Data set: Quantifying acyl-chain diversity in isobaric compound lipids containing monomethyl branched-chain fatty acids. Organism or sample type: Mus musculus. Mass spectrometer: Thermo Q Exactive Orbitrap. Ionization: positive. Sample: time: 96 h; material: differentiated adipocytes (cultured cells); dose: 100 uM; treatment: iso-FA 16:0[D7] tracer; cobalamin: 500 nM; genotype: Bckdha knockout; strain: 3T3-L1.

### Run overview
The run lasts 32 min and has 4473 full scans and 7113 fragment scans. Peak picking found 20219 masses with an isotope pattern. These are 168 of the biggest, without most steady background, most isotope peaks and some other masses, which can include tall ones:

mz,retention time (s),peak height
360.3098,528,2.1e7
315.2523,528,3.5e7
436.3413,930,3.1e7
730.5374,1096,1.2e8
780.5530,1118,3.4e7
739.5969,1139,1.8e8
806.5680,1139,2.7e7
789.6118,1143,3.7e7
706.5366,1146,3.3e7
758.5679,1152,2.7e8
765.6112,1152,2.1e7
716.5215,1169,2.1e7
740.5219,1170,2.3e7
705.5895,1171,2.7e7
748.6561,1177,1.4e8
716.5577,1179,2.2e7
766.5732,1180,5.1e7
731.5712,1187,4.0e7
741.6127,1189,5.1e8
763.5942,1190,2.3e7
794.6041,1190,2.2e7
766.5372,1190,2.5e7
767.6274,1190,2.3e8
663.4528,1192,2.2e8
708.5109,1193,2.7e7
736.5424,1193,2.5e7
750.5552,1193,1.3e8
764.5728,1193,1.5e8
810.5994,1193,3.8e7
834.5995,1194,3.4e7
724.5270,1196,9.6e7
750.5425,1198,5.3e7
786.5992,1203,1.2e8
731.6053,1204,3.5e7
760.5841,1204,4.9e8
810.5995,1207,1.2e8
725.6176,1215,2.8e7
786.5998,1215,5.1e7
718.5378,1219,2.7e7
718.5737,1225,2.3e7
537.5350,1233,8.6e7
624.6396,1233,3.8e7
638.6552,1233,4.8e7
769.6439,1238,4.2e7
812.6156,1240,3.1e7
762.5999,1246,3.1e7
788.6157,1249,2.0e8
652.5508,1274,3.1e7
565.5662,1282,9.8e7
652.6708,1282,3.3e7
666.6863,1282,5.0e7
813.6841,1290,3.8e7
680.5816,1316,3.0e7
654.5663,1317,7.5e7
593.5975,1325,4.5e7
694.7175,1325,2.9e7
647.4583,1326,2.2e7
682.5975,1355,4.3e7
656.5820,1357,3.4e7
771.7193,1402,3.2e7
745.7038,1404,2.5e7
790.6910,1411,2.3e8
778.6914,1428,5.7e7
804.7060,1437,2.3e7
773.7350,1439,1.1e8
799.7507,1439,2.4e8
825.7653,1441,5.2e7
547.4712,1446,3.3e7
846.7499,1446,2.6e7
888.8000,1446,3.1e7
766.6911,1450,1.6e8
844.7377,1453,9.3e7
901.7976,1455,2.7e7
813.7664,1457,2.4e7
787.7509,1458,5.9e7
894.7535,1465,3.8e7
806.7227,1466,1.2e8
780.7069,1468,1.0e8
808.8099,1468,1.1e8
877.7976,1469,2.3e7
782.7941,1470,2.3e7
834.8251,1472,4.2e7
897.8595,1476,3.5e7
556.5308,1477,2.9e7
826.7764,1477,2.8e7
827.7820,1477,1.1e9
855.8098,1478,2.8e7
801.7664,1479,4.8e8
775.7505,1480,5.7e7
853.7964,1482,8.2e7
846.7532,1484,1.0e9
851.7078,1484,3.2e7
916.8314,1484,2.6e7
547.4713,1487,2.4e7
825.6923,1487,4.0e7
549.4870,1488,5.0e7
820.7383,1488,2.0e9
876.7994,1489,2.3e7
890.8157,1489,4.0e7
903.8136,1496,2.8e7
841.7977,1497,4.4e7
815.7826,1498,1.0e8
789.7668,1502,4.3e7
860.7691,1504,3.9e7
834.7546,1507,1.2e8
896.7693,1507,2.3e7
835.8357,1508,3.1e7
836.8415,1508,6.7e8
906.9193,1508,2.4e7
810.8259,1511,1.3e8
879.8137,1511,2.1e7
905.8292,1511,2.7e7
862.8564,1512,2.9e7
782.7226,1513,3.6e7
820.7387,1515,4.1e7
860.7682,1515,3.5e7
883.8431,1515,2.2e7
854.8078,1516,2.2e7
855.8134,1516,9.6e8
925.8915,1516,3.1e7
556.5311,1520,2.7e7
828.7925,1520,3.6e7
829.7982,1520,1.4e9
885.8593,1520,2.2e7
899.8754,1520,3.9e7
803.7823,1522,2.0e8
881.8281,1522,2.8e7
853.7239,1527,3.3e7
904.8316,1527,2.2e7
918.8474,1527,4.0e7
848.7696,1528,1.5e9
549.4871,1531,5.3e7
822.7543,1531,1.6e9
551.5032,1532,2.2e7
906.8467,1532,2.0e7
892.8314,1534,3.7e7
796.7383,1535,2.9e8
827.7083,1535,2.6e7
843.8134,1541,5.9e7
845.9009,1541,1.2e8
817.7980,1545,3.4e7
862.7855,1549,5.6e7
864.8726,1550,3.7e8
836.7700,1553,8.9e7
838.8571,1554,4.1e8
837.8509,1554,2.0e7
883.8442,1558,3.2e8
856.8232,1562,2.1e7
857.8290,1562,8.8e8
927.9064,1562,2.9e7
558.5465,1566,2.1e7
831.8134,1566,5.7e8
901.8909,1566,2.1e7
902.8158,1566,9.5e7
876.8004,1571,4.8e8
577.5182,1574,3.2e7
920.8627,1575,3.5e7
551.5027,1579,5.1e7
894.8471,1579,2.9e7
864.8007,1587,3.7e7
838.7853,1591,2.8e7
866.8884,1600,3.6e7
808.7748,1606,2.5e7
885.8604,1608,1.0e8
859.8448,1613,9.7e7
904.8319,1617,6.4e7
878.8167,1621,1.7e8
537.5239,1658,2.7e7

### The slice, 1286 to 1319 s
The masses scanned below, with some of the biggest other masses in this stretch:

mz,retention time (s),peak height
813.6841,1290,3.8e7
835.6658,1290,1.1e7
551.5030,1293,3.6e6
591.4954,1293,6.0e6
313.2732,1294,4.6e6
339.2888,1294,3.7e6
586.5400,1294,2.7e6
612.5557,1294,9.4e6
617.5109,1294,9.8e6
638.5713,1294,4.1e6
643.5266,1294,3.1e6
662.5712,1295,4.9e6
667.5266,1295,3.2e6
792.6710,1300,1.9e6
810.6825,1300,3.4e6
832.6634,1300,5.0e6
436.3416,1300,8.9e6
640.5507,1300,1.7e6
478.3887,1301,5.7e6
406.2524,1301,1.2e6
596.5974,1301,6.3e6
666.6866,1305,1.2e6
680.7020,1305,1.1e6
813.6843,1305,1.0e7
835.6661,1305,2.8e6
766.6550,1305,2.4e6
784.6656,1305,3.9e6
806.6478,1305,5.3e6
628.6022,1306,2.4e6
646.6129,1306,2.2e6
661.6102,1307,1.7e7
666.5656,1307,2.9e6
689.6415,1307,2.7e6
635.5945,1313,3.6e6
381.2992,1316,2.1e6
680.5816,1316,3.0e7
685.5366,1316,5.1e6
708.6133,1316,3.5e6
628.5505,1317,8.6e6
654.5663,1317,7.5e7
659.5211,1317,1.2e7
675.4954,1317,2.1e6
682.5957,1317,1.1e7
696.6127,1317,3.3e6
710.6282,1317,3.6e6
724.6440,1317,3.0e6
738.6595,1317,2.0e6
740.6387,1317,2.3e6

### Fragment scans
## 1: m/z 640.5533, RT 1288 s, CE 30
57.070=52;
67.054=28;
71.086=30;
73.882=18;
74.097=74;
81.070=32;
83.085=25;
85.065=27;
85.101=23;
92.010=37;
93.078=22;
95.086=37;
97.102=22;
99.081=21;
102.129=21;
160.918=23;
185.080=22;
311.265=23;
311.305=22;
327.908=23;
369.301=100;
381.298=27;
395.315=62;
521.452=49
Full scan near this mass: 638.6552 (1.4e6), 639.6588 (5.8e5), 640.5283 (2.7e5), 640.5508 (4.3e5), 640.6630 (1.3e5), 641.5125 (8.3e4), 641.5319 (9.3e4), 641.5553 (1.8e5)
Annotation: By mass alone: 95.086 C7H11+, 81.070 C6H9+, 74.097 C4H12N+, 71.086 C5H11+, 57.070 C4H9+.

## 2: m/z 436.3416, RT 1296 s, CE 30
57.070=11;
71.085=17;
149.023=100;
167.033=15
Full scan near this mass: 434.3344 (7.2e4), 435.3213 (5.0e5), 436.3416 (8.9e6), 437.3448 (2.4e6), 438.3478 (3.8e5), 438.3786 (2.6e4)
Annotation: Likely formula C26H42O4 ([M+NH4]+, ion C26H46NO4+). Estimated probability 0.93.
Candidates for C26H42O4 [M+NH4]+, with the chance of each:
- Dinonyl phthalate, CCCCCCCCCOC(=O)c1ccccc1C(=O)OCCCCCCCCC (11%)
- Octyl decyl phthalate, CCCCCCCCCCOC(=O)c1ccccc1C(=O)OCCCCCCCC (5%)
- 1-O-heptyl 2-O-undecyl benzene-1,2-dicarboxylate, CCCCCCCCCCCOC(=O)c1ccccc1C(=O)OCCCCCCC (4%)
- bis(2-ethylheptyl) benzene-1,2-dicarboxylate, CCCCCC(CC)COC(=O)c1ccccc1C(=O)OCC(CC)CCCCC (3%)
- something else (77%)

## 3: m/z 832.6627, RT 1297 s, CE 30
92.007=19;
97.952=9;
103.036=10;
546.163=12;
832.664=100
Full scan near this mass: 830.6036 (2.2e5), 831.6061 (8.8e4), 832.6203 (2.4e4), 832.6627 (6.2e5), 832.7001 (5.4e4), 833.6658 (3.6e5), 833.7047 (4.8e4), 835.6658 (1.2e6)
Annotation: The ion is C48H91NNaO8+. This ion alone may not settle the call.

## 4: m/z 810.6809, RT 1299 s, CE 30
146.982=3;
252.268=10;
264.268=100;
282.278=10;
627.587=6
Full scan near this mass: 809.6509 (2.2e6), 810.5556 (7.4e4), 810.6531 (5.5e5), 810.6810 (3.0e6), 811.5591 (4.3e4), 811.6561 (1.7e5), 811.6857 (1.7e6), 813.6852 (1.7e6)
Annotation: Level 3: HexCer 18:1;O2/24:1 | C48H91NO8 | [M+H]+.

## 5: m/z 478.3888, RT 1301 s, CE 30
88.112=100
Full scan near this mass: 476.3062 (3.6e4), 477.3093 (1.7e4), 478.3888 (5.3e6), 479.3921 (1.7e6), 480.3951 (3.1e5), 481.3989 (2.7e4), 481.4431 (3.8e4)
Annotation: Ion formula probably C29H52NO4+. Estimated probability 0.81.

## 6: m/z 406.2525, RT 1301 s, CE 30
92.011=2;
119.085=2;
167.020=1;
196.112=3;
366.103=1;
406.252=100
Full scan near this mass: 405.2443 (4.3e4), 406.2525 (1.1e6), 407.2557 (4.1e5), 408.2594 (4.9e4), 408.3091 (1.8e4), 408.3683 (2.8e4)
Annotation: Tentatively diAMS, CC(C)(c1ccccc1)c1ccc(Nc2ccc(C(C)(C)c3ccccc3)cc2)cc1 (C30H31N, [M+H]+). Estimated probability 0.68.
Candidates for C30H31N [M+H]+, with the chance of each:
- diAMS, CC(C)(c1ccccc1)c1ccc(Nc2ccc(C(C)(C)c3ccccc3)cc2)cc1 (68%)
- 3-methyl-N,N-bis(4-methylphenyl)-4-(3-phenylpropyl)aniline, Cc1ccc(N(c2ccc(C)cc2)c2ccc(CCCc3ccccc3)c(C)c2)cc1 (4%)
- something else (28%)

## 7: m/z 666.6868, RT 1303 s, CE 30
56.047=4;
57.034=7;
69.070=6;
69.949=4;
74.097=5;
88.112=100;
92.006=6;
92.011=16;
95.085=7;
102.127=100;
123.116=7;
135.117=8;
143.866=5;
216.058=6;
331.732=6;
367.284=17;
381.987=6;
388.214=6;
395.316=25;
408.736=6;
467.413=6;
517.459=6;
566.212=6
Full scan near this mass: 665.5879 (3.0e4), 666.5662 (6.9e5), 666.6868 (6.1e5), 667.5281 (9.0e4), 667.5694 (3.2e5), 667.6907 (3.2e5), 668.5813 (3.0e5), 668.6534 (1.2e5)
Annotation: By mass alone: 135.117 C10H15+, 102.127 C6H16N+, 95.085 C7H11+, 88.112 C5H14N+, 57.034 C3H5O+. Ranked ion formulas (unconfirmed): C42H88N3O2+, score 0.22. The spectrum may be mixed.

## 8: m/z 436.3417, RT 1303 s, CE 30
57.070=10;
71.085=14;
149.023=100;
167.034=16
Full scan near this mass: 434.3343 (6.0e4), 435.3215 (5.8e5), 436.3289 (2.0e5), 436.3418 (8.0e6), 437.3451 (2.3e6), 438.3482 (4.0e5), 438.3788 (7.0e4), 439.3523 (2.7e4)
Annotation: Likely formula C26H42O4 ([M+NH4]+, ion C26H46NO4+). Estimated probability 0.93.
Candidates for C26H42O4 [M+NH4]+, with the chance of each:
- Dinonyl phthalate, CCCCCCCCCOC(=O)c1ccccc1C(=O)OCCCCCCCCC (11%)
- Octyl decyl phthalate, CCCCCCCCCCOC(=O)c1ccccc1C(=O)OCCCCCCCC (5%)
- 1-O-heptyl 2-O-undecyl benzene-1,2-dicarboxylate, CCCCCCCCCCCOC(=O)c1ccccc1C(=O)OCCCCCCC (4%)
- bis(2-ethylheptyl) benzene-1,2-dicarboxylate, CCCCCC(CC)COC(=O)c1ccccc1C(=O)OCC(CC)CCCCC (3%)
- something else (77%)

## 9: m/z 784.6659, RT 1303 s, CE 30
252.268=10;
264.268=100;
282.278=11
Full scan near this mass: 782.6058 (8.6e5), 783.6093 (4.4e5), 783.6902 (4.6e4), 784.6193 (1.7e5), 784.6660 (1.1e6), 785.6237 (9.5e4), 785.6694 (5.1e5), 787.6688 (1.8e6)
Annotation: [M+H]+ of HexCer 18:1;O2/22:0, C46H89NO8 (rule-based lipid annotation).

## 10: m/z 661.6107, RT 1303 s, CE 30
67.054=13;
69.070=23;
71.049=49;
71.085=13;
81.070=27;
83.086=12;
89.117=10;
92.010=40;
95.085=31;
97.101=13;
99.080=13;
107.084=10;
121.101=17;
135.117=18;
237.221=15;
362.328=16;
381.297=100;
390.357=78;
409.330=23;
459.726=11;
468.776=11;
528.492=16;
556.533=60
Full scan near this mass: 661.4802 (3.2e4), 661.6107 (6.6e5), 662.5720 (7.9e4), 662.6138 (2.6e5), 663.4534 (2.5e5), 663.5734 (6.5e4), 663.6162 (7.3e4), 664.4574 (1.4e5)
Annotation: By mass alone: 121.101 C9H13+, 95.085 C7H11+, 81.070 C6H9+, 71.049 C4H7O+, 69.070 C5H9+.

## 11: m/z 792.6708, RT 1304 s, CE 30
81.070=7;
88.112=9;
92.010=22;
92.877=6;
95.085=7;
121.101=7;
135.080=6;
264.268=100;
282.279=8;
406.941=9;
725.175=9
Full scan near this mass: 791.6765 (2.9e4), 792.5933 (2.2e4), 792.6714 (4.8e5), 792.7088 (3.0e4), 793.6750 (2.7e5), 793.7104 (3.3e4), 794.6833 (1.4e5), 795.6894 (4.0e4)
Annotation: Peaks explained: 282.279 C18H36NO+, 264.268 C18H34N+, 121.101 C9H13+, 95.085 C7H11+, 88.112 C5H14N+, 81.070 C6H9+. Ion formula probably C48H90NO7+. Estimated probability 0.70.

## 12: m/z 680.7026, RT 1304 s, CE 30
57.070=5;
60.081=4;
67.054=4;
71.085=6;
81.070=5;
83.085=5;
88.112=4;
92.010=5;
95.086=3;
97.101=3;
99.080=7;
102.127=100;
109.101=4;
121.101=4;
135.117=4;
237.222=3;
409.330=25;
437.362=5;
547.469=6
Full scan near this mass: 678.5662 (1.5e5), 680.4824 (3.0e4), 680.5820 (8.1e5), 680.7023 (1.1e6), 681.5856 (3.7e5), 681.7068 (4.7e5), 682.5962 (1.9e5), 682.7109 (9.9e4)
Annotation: By mass alone: 102.127 C6H16N+, 99.080 C6H11O+, 81.070 C6H9+, 71.085 C5H11+, 57.070 C4H9+. Ranked ion formulas (unconfirmed): C43H90N3O2+, score 0.15.

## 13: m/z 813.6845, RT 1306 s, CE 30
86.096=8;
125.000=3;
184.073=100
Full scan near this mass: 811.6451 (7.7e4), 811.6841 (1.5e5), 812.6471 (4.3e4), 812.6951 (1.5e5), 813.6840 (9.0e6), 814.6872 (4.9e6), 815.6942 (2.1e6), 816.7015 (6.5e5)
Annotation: [M+H]+ of SM 42:2;O2, C47H93N2O6P. Estimated probability 0.99.

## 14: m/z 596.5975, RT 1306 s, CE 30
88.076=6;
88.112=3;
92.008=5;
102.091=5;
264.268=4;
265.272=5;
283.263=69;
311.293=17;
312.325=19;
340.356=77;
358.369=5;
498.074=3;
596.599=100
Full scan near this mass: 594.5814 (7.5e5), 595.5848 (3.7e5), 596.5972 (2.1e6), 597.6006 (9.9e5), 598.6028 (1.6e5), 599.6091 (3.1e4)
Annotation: Fragments: 340.356 C22H46NO+, 283.263 C18H35O2+. The ion is C38H78NO3+. Estimated probability 0.98.

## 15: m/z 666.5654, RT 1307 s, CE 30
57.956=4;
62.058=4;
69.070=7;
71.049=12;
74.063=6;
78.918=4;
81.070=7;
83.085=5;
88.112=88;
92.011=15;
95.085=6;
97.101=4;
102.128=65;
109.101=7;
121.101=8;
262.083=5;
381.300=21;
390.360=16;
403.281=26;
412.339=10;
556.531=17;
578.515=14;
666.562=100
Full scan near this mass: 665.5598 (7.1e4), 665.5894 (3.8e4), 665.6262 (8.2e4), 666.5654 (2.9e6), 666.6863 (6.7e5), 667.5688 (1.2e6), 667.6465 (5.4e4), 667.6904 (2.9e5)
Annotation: Ion formula probably C40H76NO6+. Estimated probability 0.51.

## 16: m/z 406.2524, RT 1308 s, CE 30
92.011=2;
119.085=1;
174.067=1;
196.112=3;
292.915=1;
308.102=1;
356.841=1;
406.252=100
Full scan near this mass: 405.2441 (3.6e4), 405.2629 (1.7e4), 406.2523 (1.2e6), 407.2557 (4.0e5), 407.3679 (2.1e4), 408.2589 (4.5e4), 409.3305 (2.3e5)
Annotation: Ion formula probably C30H32N+. This scan alone may not settle the call.

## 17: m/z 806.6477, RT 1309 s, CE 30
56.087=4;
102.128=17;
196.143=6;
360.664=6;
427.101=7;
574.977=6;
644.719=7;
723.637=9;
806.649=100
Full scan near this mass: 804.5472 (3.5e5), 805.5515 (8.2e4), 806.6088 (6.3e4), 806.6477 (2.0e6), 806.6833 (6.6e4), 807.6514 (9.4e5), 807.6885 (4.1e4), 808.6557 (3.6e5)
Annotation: Comes out with scan 9, and the two masses fit one molecule, C46H89NO8, as [M+H]+ there and [M+Na]+ here. [M+Na]+ of HexCer 40:1;O2, C46H89NO8. This ion alone may not settle the call. Estimated probability 0.90.

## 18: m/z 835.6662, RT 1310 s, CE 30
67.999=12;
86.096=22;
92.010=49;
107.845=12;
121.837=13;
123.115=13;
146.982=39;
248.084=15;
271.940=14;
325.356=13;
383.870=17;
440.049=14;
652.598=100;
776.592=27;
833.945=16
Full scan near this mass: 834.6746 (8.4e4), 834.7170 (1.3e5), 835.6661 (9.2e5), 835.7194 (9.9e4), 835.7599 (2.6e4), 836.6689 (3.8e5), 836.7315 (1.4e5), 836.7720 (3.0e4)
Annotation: Appears at about the same time as scan 13, and the two masses fit one molecule, C47H93N2O6P, as [M+H]+ there and [M+Na]+ here. Losses from the precursor: C3H9N to 776.592. Fragment formulas: 652.598 C42H79NNaO2+, 146.982 C2H5NaO4P+, 92.010 C3H3NNaO+. Likely the lipid SM 42:2;O2 (C47H93N2O6P, [M+Na]+). Estimated probability 0.77.

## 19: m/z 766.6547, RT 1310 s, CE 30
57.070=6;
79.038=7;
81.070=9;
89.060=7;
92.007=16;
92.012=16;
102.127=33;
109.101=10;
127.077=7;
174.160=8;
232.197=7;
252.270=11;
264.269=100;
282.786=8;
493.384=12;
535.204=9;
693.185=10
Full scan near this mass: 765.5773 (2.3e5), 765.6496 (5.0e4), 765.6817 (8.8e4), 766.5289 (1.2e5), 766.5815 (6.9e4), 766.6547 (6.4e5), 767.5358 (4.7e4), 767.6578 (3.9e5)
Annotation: Assigned product ions: 264.269 C18H34N+, 109.101 C8H13+, 102.127 C6H16N+, 81.070 C6H9+, 79.038 C2H7O3+, 57.070 C4H9+. Likely the lipid HexCer 40:1;O2 (C46H89NO8, [M+H-H2O]+). Estimated probability 0.77.

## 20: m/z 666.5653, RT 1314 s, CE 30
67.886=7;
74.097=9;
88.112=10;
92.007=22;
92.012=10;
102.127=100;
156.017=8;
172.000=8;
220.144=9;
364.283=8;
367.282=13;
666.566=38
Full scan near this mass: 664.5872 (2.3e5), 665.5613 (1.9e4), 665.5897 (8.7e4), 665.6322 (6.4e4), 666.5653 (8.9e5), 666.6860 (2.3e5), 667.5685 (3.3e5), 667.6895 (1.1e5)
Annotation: The ion is C40H76NO6+. Estimated probability 0.96. Class: Glycerolipids. This scan alone may not settle the call.

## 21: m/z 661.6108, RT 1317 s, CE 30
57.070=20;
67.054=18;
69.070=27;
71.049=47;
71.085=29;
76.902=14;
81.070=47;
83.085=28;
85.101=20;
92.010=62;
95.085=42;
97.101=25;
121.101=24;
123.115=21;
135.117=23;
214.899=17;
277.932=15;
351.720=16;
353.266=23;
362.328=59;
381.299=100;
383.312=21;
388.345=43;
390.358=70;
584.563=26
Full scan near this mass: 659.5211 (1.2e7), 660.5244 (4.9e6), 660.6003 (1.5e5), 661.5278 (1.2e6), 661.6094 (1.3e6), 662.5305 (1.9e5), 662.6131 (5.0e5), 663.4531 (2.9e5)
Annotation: By mass alone: 95.085 C7H11+, 83.085 C6H11+, 81.070 C6H9+, 71.085 C5H11+, 71.049 C4H7O+.

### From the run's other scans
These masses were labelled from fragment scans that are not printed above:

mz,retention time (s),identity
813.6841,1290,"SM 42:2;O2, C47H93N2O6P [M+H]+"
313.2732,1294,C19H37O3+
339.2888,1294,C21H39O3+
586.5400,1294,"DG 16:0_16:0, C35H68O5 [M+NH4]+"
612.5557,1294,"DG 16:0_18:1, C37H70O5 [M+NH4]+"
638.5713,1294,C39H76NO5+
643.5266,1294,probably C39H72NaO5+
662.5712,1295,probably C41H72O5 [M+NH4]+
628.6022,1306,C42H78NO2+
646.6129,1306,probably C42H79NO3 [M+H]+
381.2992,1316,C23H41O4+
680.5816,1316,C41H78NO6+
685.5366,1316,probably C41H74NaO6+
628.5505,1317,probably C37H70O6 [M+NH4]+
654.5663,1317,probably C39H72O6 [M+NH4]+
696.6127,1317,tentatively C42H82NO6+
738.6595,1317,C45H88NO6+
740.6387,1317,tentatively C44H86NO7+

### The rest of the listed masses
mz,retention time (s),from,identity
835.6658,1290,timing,probably [M+Na]+ of the molecule that gives 813.6841 (SM 42:2;O2)
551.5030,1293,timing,probably [M+H-H2O]+ of the molecule that gives 586.5400 (DG 16:0_16:0)
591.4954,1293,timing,probably [M+Na]+ of the molecule that gives 586.5400 (DG 16:0_16:0)
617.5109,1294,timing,probably [M+Na]+ of the molecule that gives 612.5557 (DG 16:0_18:1)
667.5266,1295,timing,probably [M+Na]+ of the molecule that gives 662.5712 (C41H72O5)
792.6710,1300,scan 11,tentatively C48H90NO7+
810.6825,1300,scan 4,"HexCer 18:1;O2/24:1, C48H91NO8 [M+H]+"
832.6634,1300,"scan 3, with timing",probably [M+Na]+ of the molecule that gives 810.6825 (HexCer 18:1;O2/24:1)
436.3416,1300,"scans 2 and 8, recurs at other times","probably C26H42O4 [M+NH4]+ (perhaps background, or a peak's tail)"
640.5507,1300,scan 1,no label
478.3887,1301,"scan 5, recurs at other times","tentatively C29H52NO4+ (perhaps background, or a peak's tail)"
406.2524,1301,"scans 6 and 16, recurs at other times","tentatively diAMS, C30H31N [M+H]+, usually a lab contaminant (perhaps background, or a peak's tail)"
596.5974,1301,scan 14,C38H78NO3+
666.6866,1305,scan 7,no label
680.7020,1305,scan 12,no label
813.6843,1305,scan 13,"SM 42:2;O2, C47H93N2O6P [M+H]+"
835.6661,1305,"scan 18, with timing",probably [M+Na]+ of the molecule that gives 813.6843 (SM 42:2;O2)
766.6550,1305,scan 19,"likely HexCer 40:1;O2, C46H89NO8 [M+H-H2O]+"
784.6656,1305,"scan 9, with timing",probably [M+H]+ of the molecule that gives 806.6478 (likely HexCer 40:1;O2)
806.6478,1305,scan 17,"likely HexCer 40:1;O2, C46H89NO8 [M+Na]+"
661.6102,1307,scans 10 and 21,no label
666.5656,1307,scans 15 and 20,tentatively C40H76NO6+
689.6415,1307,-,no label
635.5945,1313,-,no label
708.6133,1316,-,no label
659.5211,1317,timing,probably [M+Na]+ of the molecule that gives 654.5663 (C39H72O6)
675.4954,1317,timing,probably [M+K]+ of the molecule that gives 654.5663 (C39H72O6)
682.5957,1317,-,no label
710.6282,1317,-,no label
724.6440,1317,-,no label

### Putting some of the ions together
- At 1290 s, 2 masses probably come from one molecule, SM 42:2;O2 (C47H93N2O6P): 813.6841 [M+H]+ and 835.6658 [M+Na]+.
- At 1294 s, 2 masses probably come from one molecule, DG 16:0_18:1 (C37H70O5): 612.5557 [M+NH4]+ and 617.5109 [M+Na]+.
- At 1294 s, 3 masses probably come from one molecule, DG 16:0_16:0 (C35H68O5): 586.5400 [M+NH4]+, 591.4954 [M+Na]+ and 551.5030 [M+H-H2O]+.
- At 1295 s, 2 masses probably come from one molecule, C41H72O5: 662.5712 [M+NH4]+ and 667.5266 [M+Na]+.
- At 1300 s, 2 masses probably come from one molecule, HexCer 18:1;O2/24:1 (C48H91NO8): 810.6825 [M+H]+ and 832.6634 [M+Na]+.
- At 1305 s, 2 masses probably come from one molecule, SM 42:2;O2 (C47H93N2O6P): 813.6843 [M+H]+ and 835.6661 [M+Na]+.
- At 1305 s, 2 masses probably come from one molecule, likely HexCer 40:1;O2 (C46H89NO8): 806.6478 [M+Na]+ and 784.6656 [M+H]+.
- At 1317 s, 3 masses probably come from one molecule, C39H72O6: 654.5663 [M+NH4]+, 659.5211 [M+Na]+ and 675.4954 [M+K]+.